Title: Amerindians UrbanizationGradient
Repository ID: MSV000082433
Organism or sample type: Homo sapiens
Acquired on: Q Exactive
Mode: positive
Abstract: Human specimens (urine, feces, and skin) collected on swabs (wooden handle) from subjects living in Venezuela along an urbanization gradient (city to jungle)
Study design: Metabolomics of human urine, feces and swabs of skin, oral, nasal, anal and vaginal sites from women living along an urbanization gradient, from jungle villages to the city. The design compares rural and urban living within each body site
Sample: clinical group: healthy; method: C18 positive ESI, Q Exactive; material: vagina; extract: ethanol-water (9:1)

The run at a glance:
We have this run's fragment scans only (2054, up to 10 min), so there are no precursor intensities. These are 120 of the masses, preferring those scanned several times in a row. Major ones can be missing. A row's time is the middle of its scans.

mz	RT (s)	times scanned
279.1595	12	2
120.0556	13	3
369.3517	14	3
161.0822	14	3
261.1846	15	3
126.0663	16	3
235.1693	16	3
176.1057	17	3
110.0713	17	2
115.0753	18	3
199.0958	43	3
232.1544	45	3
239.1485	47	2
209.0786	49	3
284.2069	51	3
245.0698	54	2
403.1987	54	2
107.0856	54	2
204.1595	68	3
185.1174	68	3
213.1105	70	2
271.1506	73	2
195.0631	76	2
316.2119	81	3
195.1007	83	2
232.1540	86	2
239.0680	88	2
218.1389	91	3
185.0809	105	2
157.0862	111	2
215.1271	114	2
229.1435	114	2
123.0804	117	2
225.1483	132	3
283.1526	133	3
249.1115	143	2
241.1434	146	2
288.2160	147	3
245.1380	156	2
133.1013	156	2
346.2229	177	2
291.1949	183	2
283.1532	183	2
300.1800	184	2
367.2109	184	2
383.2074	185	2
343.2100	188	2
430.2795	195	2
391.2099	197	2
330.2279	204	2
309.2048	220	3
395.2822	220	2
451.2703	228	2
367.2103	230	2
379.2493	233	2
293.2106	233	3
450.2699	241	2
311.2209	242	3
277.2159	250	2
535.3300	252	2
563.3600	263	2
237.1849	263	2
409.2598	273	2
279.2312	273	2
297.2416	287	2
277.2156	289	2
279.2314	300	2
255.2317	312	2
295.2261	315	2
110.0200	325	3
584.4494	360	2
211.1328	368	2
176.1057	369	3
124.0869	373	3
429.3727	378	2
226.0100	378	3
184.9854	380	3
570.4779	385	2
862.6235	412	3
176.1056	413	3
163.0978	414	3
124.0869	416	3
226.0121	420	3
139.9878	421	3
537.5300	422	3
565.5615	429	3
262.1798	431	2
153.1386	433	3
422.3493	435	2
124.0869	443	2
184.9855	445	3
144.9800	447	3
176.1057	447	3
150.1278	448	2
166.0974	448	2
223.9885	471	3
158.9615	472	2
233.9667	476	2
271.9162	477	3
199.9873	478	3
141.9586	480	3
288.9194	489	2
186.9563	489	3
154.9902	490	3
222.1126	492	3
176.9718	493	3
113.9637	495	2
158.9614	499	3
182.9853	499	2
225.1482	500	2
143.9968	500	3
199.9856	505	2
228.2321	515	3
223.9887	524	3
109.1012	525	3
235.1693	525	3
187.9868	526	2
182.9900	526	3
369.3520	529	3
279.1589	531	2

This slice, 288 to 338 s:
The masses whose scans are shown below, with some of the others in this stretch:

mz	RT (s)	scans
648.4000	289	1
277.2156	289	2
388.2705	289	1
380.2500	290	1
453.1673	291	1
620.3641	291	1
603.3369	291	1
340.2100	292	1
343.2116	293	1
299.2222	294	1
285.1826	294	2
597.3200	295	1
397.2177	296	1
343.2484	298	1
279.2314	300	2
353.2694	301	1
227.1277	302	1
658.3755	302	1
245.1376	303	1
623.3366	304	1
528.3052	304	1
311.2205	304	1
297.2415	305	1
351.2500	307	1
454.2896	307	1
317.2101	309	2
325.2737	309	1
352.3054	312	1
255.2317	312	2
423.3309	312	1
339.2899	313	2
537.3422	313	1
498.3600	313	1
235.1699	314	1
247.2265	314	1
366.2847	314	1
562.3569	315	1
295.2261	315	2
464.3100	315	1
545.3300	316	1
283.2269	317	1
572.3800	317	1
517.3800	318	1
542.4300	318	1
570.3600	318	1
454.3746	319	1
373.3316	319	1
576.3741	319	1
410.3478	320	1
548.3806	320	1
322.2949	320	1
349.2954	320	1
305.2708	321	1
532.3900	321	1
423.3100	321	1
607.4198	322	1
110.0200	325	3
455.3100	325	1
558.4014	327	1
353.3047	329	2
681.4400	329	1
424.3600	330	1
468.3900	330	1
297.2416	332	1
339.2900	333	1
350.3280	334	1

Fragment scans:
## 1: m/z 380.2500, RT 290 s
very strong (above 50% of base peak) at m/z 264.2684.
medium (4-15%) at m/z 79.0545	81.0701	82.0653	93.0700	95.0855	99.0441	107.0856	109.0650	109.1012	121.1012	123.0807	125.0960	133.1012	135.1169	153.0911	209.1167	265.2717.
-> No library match. No formula scored well. Low-mass fragments fit 135.1169 C10H15+, 109.1012 C8H13+, 107.0856 C8H11+, 95.0855 C7H11+, 93.0700 C7H9+, 82.0653 C5H8N+, 81.0701 C6H9+, 79.0545 C6H7+.

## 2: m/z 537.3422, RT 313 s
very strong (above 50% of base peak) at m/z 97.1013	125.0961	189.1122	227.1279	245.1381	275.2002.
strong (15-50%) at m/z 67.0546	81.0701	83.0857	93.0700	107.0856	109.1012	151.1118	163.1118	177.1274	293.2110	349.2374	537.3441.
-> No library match. Formula candidates: C30H49O8+ 0.81. Top candidate: [M+H]+ of C30H48O8. Under C30H49O8+: fragments: 349.2374 C21H33O4+, 293.2110 C18H29O3+, 275.2002 C18H27O2+, 245.1381 C12H21O5+, 227.1279 C12H19O4+, 189.1122 C9H17O4+, 177.1274 C12H17O+, 163.1118 C11H15O+, 151.1118 C10H15O+, 109.1012 C8H13+, 107.0856 C8H11+, 97.1013 C7H13+, 93.0700 C7H9+, 83.0857 C6H11+, 81.0701 C6H9+, 67.0546 C5H7+.

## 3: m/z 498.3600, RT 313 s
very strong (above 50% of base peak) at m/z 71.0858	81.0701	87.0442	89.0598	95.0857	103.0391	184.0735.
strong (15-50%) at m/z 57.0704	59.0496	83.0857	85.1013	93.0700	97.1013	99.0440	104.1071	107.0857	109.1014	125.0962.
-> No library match. No formula scored well. Low-mass fragments fit 109.1014 C8H13+, 107.0857 C8H11+, 104.1071 C5H14NO+, 103.0391 C4H7O3+, 97.1013 C7H13+, 95.0857 C7H11+, 93.0700 C7H9+, 89.0598 C4H9O2+, 87.0442 C4H7O2+, 85.1013 C6H13+, 83.0857 C6H11+, 81.0701 C6H9+, 71.0858 C5H11+, 59.0496 C3H7O+, 57.0704 C4H9+.

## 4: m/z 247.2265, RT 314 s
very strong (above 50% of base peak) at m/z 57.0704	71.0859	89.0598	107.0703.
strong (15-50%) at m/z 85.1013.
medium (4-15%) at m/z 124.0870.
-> Tentatively 2-(2-decoxyethoxy)ethanol, CCCCCCCCCCOCCOCCO or a related isomer (C14H30O3, [M+H]+). (p = 0.69). Likely class: Organooxygen compounds.
Peaks:
57.0704 C4H9+
71.0859 C5H11+
85.1013 C6H13+
107.0703 C4H11O3+

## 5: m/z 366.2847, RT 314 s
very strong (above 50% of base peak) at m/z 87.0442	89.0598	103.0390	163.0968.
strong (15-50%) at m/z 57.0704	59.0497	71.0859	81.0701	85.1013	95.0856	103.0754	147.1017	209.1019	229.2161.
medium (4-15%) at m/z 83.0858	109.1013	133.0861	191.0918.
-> Tentatively 2-[2-[2-(2-decoxyethoxy)ethoxy]ethoxy]acetic acid, CCCCCCCCCCOCCOCCOCCOCC(=O)O or a related isomer (C18H36O6, [M+NH4]+). (p = 0.51).
Peaks:
57.0704 C4H9+
59.0497 C3H7O+
71.0859 C5H11+
81.0701 C6H9+
83.0858 C6H11+
85.1013 C6H13+
87.0442 C4H7O2+
89.0598 C4H9O2+
95.0856 C7H11+
103.0390 C4H7O3+
103.0754 C5H11O2+
109.1013 C8H13+
147.1017 C7H15O3+
163.0968 C7H15O4+
191.0918 C8H15O5+
209.1019 C8H17O6+
229.2161 C14H29O2+
Chance of each structure for C18H36O6 [M+NH4]+:
2-[2-[2-(2-decoxyethoxy)ethoxy]ethoxy]acetic acid, CCCCCCCCCCOCCOCCOCCOCC(=O)O: 0.38
something else: 0.62

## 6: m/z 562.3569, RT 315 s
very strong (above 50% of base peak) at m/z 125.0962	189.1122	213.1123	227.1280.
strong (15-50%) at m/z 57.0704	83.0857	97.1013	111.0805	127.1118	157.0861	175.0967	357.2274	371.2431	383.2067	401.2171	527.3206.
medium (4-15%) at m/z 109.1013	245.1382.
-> Best ion formula, uncertain: C28H52NO10+.
Peaks:
57.0704 C4H9+
83.0857 C6H11+
97.1013 C7H13+
109.1013 C8H13+
111.0805 C7H11O+
127.1118 C8H15O+
157.0861 C8H13O3+
175.0967 C8H15O4+
189.1122 C9H17O4+
213.1123 C11H17O4+
227.1280 C12H19O4+
245.1382 C12H21O5+
357.2274 C19H33O6+
371.2431 C20H35O6+
401.2171 C20H33O8+
527.3206 C28H47O9+ loss of H2O + NH3

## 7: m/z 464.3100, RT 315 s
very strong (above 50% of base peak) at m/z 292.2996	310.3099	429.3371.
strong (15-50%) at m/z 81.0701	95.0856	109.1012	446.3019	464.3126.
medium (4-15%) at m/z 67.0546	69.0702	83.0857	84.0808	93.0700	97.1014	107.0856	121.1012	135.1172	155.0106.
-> Tentatively the lipid LPE O-18:2 (C23H46NO6P, [M+H]+). A better scan would help confirm this. (p = 0.60).
Peaks:
67.0546 C5H7+
69.0702 C5H9+
81.0701 C6H9+
83.0857 C6H11+
84.0808 C5H10N+
93.0700 C7H9+
95.0856 C7H11+
97.1014 C7H13+
107.0856 C8H11+
109.1012 C8H13+
135.1172 C10H15+
155.0106 C3H8O5P+
292.2996 C20H38N+
310.3099 C20H40NO+
446.3019 C23H45NO5P+ loss of H2O
464.3126 precursor

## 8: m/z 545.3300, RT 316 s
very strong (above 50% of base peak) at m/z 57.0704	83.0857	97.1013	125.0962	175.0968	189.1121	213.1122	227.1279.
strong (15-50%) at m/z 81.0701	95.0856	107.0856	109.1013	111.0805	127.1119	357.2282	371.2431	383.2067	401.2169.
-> Best ion formula, uncertain: C28H49O10+.
Peaks:
57.0704 C4H9+
81.0701 C6H9+
83.0857 C6H11+
95.0856 C7H11+
97.1013 C7H13+
107.0856 C8H11+
109.1013 C8H13+
111.0805 C7H11O+
127.1119 C8H15O+
175.0968 C8H15O4+
189.1121 C9H17O4+
213.1122 C11H17O4+
227.1279 C12H19O4+
357.2282 C19H33O6+
371.2431 C20H35O6+
383.2067 C20H31O7+
401.2169 C20H33O8+

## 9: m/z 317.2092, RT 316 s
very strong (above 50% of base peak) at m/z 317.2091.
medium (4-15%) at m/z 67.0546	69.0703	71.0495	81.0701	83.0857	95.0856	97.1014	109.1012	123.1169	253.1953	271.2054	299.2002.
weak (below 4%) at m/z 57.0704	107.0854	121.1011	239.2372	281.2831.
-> C20H29O3+; most likely C20H28O3 as [M+H]+. No structure assigned. (p = 0.81). Likely class: Prenol lipids. A better scan would help confirm this.
Peaks:
57.0704 C4H9+
67.0546 C5H7+
69.0703 C5H9+
71.0495 C4H7O+
81.0701 C6H9+
83.0857 C6H11+
95.0856 C7H11+
97.1014 C7H13+
107.0854 C8H11+
109.1012 C8H13+
123.1169 C9H15+
253.1953 C19H25+ loss of CH2O2 + H2O
271.2054 C19H27O+ loss of CH2O2
299.2002 C20H27O2+ loss of H2O
317.2091 precursor

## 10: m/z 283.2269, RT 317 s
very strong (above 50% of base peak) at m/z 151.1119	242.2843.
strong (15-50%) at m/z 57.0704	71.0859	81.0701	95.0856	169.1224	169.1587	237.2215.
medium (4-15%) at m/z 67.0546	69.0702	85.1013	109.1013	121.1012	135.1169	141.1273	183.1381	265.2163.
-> Composition C17H31O3+; not identified further. (p = 0.98).
Peaks:
57.0704 C4H9+
67.0546 C5H7+
69.0702 C5H9+
71.0859 C5H11+
81.0701 C6H9+
85.1013 C6H13+
95.0856 C7H11+
109.1013 C8H13+
135.1169 C10H15+
141.1273 C9H17O+
151.1119 C10H15O+
169.1224 C10H17O2+
169.1587 C11H21O+
183.1381 C11H19O2+
237.2215 C16H29O+ loss of CH2O2
265.2163 C17H29O2+ loss of H2O

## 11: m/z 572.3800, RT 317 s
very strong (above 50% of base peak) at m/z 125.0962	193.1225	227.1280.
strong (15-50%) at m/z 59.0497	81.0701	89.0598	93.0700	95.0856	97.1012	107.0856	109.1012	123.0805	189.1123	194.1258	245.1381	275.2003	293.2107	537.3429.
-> C30H54NO9+; most likely C30H50O9 as [M+NH4]+. No structure assigned. A better scan would help confirm this. (p = 0.75).
Peaks:
59.0497 C3H7O+
81.0701 C6H9+
89.0598 C4H9O2+
93.0700 C7H9+
95.0856 C7H11+
97.1012 C7H13+
107.0856 C8H11+
109.1012 C8H13+
189.1123 C9H17O4+
193.1225 C12H17O2+
227.1280 C12H19O4+
245.1381 C12H21O5+
275.2003 C18H27O2+
293.2107 C18H29O3+
537.3429 C30H49O8+ loss of H2O + NH3

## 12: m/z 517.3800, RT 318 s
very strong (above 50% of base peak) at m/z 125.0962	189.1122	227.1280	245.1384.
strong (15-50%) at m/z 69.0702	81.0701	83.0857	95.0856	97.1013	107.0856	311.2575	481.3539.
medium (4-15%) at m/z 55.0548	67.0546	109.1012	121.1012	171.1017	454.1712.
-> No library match. No formula scored well. Low-mass fragments fit 109.1012 C8H13+, 107.0856 C8H11+, 97.1013 C7H13+, 95.0856 C7H11+, 83.0857 C6H11+, 81.0701 C6H9+, 69.0702 C5H9+, 67.0546 C5H7+, 55.0548 C4H7+.

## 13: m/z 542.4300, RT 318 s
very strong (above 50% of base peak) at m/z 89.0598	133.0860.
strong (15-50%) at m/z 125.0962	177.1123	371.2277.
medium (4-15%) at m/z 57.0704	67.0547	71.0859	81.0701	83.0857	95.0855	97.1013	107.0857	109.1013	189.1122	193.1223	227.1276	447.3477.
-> Tentatively CCCCCCCCCCCOCCOCCOCCOCCOCCOCCOCCOCCO or a related isomer (C27H56O9, [M+NH4]+). (p = 0.52). Likely class: Organooxygen compounds.
Peaks:
57.0704 C4H9+
67.0547 C5H7+
71.0859 C5H11+
81.0701 C6H9+
83.0857 C6H11+
89.0598 C4H9O2+
95.0855 C7H11+
97.1013 C7H13+
107.0857 C8H11+
109.1013 C8H13+
177.1123 C8H17O4+
189.1122 C9H17O4+
193.1223 C12H17O2+
227.1276 C12H19O4+
371.2277 C16H35O9+
Chance of each structure for C27H56O9 [M+NH4]+:
CCCCCCCCCCCOCCOCCOCCOCCOCCOCCOCCOCCO: 0.42
something else: 0.58

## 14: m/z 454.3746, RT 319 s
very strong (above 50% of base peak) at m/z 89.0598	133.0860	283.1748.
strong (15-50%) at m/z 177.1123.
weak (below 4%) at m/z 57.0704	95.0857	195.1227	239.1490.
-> Tentatively CCCCCCCCCCCOCCOCCOCCOCCOCCOCCO or a related isomer (C23H48O7, [M+NH4]+). (p = 0.64). Likely class: Organooxygen compounds.
Peaks:
89.0598 C4H9O2+
177.1123 C8H17O4+
283.1748 C12H27O7+

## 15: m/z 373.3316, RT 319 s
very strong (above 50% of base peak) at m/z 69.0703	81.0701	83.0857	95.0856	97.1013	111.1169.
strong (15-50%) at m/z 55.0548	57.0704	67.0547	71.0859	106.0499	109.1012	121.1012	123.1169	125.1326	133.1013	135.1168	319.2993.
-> Tentatively 11,14-dihydroxydocosanoic acid, CCCCCCCCC(O)CCC(O)CCCCCCCCCC(=O)O or a related isomer (C22H44O4, [M+H]+). (p = 0.51). Likely class: Fatty Acyls.
Peaks:
55.0548 C4H7+
57.0704 C4H9+
67.0547 C5H7+
69.0703 C5H9+
71.0859 C5H11+
81.0701 C6H9+
83.0857 C6H11+
95.0856 C7H11+
97.1013 C7H13+
109.1012 C8H13+
111.1169 C8H15+
123.1169 C9H15+
125.1326 C9H17+
135.1168 C10H15+
319.2993 C22H39O+ loss of 3 H2O

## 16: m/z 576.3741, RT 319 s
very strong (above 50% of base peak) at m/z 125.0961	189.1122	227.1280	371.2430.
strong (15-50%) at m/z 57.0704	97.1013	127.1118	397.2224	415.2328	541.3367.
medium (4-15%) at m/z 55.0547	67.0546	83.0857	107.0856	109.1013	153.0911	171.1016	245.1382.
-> Best ion formula, uncertain: C29H54NO10+.
Peaks:
55.0547 C4H7+
57.0704 C4H9+
67.0546 C5H7+
83.0857 C6H11+
97.1013 C7H13+
107.0856 C8H11+
109.1013 C8H13+
127.1118 C8H15O+
153.0911 C9H13O2+
171.1016 C9H15O3+
189.1122 C9H17O4+
227.1280 C12H19O4+
245.1382 C12H21O5+
371.2430 C20H35O6+
415.2328 C21H35O8+
541.3367 C29H49O9+ loss of H2O + NH3

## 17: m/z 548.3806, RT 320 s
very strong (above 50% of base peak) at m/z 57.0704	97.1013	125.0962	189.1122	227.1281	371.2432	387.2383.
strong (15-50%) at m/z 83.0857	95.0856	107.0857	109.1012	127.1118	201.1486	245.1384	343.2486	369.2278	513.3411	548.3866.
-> Best ion formula, uncertain: C28H54NO9+.
Peaks:
57.0704 C4H9+
83.0857 C6H11+
95.0856 C7H11+
97.1013 C7H13+
107.0857 C8H11+
109.1012 C8H13+
127.1118 C8H15O+
189.1122 C9H17O4+
201.1486 C11H21O3+
227.1281 C12H19O4+
245.1384 C12H21O5+
343.2486 C19H35O5+
371.2432 C20H35O6+
387.2383 C20H35O7+
513.3411 C28H49O8+ loss of H2O + NH3

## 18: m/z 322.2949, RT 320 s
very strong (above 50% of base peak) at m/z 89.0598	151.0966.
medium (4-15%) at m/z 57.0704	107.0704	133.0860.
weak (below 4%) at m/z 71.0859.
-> [M+NH4]+ of C17H36O4; probably 2-[2-(2-undecoxyethoxy)ethoxy]ethanol, CCCCCCCCCCCOCCOCCOCCO or a near isomer. (p = 0.71). Likely class: Organooxygen compounds.
Peaks:
57.0704 C4H9+
107.0704 C4H11O3+
151.0966 C6H15O4+

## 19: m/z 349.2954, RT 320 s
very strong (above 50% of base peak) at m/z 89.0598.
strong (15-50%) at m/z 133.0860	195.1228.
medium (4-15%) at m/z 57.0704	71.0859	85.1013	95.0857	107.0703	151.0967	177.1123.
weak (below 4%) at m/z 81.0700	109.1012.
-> Tentatively 2-[2-[2-(2-undecoxyethoxy)ethoxy]ethoxy]ethanol, CCCCCCCCCCCOCCOCCOCCOCCO or a related isomer (C19H40O5, [M+H]+). (p = 0.54). Likely class: Organooxygen compounds.
Peaks:
57.0704 C4H9+
71.0859 C5H11+
85.1013 C6H13+
95.0857 C7H11+
107.0703 C4H11O3+
151.0967 C6H15O4+
195.1228 C8H19O5+

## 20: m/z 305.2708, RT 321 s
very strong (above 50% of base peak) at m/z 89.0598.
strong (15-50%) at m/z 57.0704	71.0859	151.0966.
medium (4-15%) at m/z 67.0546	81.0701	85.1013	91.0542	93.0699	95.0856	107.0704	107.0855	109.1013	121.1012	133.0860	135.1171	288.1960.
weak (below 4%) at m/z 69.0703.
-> Comes out with scan 18, and together they fit one molecule, C17H36O4, as [M+NH4]+ there and [M+H]+ here. That would make the ion C17H37O4+.
Peaks:
57.0704 C4H9+
67.0546 C5H7+
71.0859 C5H11+
81.0701 C6H9+
85.1013 C6H13+
91.0542 C7H7+
93.0699 C7H9+
95.0856 C7H11+
107.0704 C4H11O3+
107.0855 C8H11+
109.1013 C8H13+
135.1171 C10H15+
151.0966 C6H15O4+

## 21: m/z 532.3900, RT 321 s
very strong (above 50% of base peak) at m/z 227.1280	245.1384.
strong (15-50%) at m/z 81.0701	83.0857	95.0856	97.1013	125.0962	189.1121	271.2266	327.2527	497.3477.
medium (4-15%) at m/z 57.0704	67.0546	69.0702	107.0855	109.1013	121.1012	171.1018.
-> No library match. No formula scored well. Low-mass fragments fit 109.1013 C8H13+, 107.0855 C8H11+, 97.1013 C7H13+, 95.0856 C7H11+, 83.0857 C6H11+, 81.0701 C6H9+, 69.0702 C5H9+, 67.0546 C5H7+, 57.0704 C4H9+.

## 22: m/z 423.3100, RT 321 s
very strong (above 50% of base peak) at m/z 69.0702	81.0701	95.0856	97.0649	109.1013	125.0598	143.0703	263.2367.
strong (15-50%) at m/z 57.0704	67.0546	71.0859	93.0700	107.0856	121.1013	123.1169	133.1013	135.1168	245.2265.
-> C25H43O5+; most likely C25H42O5 as [M+H]+. No structure assigned. (p = 0.80).
Peaks:
57.0704 C4H9+
67.0546 C5H7+
69.0702 C5H9+
71.0859 C5H11+
81.0701 C6H9+
93.0700 C7H9+
95.0856 C7H11+
97.0649 C6H9O+
107.0856 C8H11+
109.1013 C8H13+
123.1169 C9H15+
125.0598 C7H9O2+
135.1168 C10H15+
143.0703 C7H11O3+
245.2265 C18H29+
263.2367 C18H31O+

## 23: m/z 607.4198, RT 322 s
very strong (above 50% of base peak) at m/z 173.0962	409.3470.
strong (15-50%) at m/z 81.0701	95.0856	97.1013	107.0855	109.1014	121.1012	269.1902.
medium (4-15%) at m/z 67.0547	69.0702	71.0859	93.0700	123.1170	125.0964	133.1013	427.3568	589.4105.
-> C35H59O8+; most likely C35H58O8 as [M+H]+. No structure assigned. (p = 0.75).
Peaks:
67.0547 C5H7+
69.0702 C5H9+
71.0859 C5H11+
81.0701 C6H9+
93.0700 C7H9+
95.0856 C7H11+
97.1013 C7H13+
107.0855 C8H11+
109.1014 C8H13+
123.1170 C9H15+
173.0962 C12H13O+
269.1902 C19H25O+
409.3470 C29H45O+
427.3568 C29H47O2+
589.4105 C35H57O7+ loss of H2O

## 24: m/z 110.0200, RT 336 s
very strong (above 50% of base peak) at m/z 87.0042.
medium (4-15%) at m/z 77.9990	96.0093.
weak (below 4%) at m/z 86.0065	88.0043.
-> Likely inorganic or metal-containing ion. A better scan would help confirm this. (p = 0.90)

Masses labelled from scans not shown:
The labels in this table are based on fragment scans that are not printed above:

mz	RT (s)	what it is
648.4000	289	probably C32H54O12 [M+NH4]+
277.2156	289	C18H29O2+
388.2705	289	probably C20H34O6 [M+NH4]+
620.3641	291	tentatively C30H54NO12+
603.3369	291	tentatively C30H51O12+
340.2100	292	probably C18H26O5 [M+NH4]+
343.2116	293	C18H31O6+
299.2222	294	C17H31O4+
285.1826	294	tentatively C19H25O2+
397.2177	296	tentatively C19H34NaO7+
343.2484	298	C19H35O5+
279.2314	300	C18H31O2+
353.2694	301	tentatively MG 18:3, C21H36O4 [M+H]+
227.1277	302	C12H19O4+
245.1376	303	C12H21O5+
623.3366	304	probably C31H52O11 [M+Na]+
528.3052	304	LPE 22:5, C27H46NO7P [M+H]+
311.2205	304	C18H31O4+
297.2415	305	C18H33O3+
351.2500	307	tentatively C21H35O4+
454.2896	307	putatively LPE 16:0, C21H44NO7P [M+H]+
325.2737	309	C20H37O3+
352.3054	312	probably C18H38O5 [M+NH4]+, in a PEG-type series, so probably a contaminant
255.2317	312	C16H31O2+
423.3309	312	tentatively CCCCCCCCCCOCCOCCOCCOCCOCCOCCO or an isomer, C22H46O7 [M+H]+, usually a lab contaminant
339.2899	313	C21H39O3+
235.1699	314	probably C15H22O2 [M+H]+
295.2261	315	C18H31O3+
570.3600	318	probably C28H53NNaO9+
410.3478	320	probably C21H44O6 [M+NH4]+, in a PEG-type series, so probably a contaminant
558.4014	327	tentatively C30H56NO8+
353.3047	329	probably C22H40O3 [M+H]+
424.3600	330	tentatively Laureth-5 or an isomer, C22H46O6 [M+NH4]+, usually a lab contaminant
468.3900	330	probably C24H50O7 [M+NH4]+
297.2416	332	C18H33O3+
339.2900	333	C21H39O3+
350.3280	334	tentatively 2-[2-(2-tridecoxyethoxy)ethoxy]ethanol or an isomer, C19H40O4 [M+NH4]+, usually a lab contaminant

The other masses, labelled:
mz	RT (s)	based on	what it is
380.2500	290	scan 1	unknown
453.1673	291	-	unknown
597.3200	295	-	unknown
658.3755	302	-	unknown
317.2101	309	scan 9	probably C20H28O3 [M+H]+
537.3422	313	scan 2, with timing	probably [M+H-H2O]+ of the molecule that gives 572.3800 (C30H50O9)
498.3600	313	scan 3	unknown
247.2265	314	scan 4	tentatively 2-(2-decoxyethoxy)ethanol or an isomer, C14H30O3 [M+H]+, usually a lab contaminant
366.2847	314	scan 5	tentatively 2-[2-[2-(2-decoxyethoxy)ethoxy]ethoxy]acetic acid or an isomer, C18H36O6 [M+NH4]+, usually a lab contaminant
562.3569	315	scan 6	tentatively C28H52NO10+
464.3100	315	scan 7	tentatively LPE O-18:2, C23H46NO6P [M+H]+
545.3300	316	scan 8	tentatively C28H49O10+
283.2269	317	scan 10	C17H31O3+
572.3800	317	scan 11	probably C30H50O9 [M+NH4]+
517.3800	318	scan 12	unknown
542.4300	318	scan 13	tentatively CCCCCCCCCCCOCCOCCOCCOCCOCCOCCOCCOCCO or an isomer, C27H56O9 [M+NH4]+, usually a lab contaminant
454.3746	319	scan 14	tentatively CCCCCCCCCCCOCCOCCOCCOCCOCCOCCO or an isomer, C23H48O7 [M+NH4]+, usually a lab contaminant
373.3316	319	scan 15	tentatively 11,14-dihydroxydocosanoic acid or an isomer, C22H44O4 [M+H]+
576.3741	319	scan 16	tentatively C29H54NO10+
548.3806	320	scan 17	tentatively C28H54NO9+
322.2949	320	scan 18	likely 2-[2-(2-undecoxyethoxy)ethoxy]ethanol or an isomer, C17H36O4 [M+NH4]+, usually a lab contaminant
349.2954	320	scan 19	tentatively 2-[2-[2-(2-undecoxyethoxy)ethoxy]ethoxy]ethanol or an isomer, C19H40O5 [M+H]+, usually a lab contaminant
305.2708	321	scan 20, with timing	probably [M+H]+ of the molecule that gives 322.2949 (likely 2-[2-(2-undecoxyethoxy)ethoxy]ethanol or an isomer), usually a lab contaminant
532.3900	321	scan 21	unknown
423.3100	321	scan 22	probably C25H42O5 [M+H]+
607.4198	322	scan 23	probably C35H58O8 [M+H]+
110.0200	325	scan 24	probably an inorganic or metal-containing ion
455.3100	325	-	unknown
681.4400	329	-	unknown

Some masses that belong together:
- At 317 s, 2 masses probably come from one molecule, C30H50O9: 572.3800 [M+NH4]+ and 537.3422 [M+H-H2O]+.
- At 320 s, 2 masses probably come from one molecule, likely 2-[2-(2-undecoxyethoxy)ethoxy]ethanol or an isomer (C17H36O4), usually a lab contaminant: 322.2949 [M+NH4]+ and 305.2708 [M+H]+.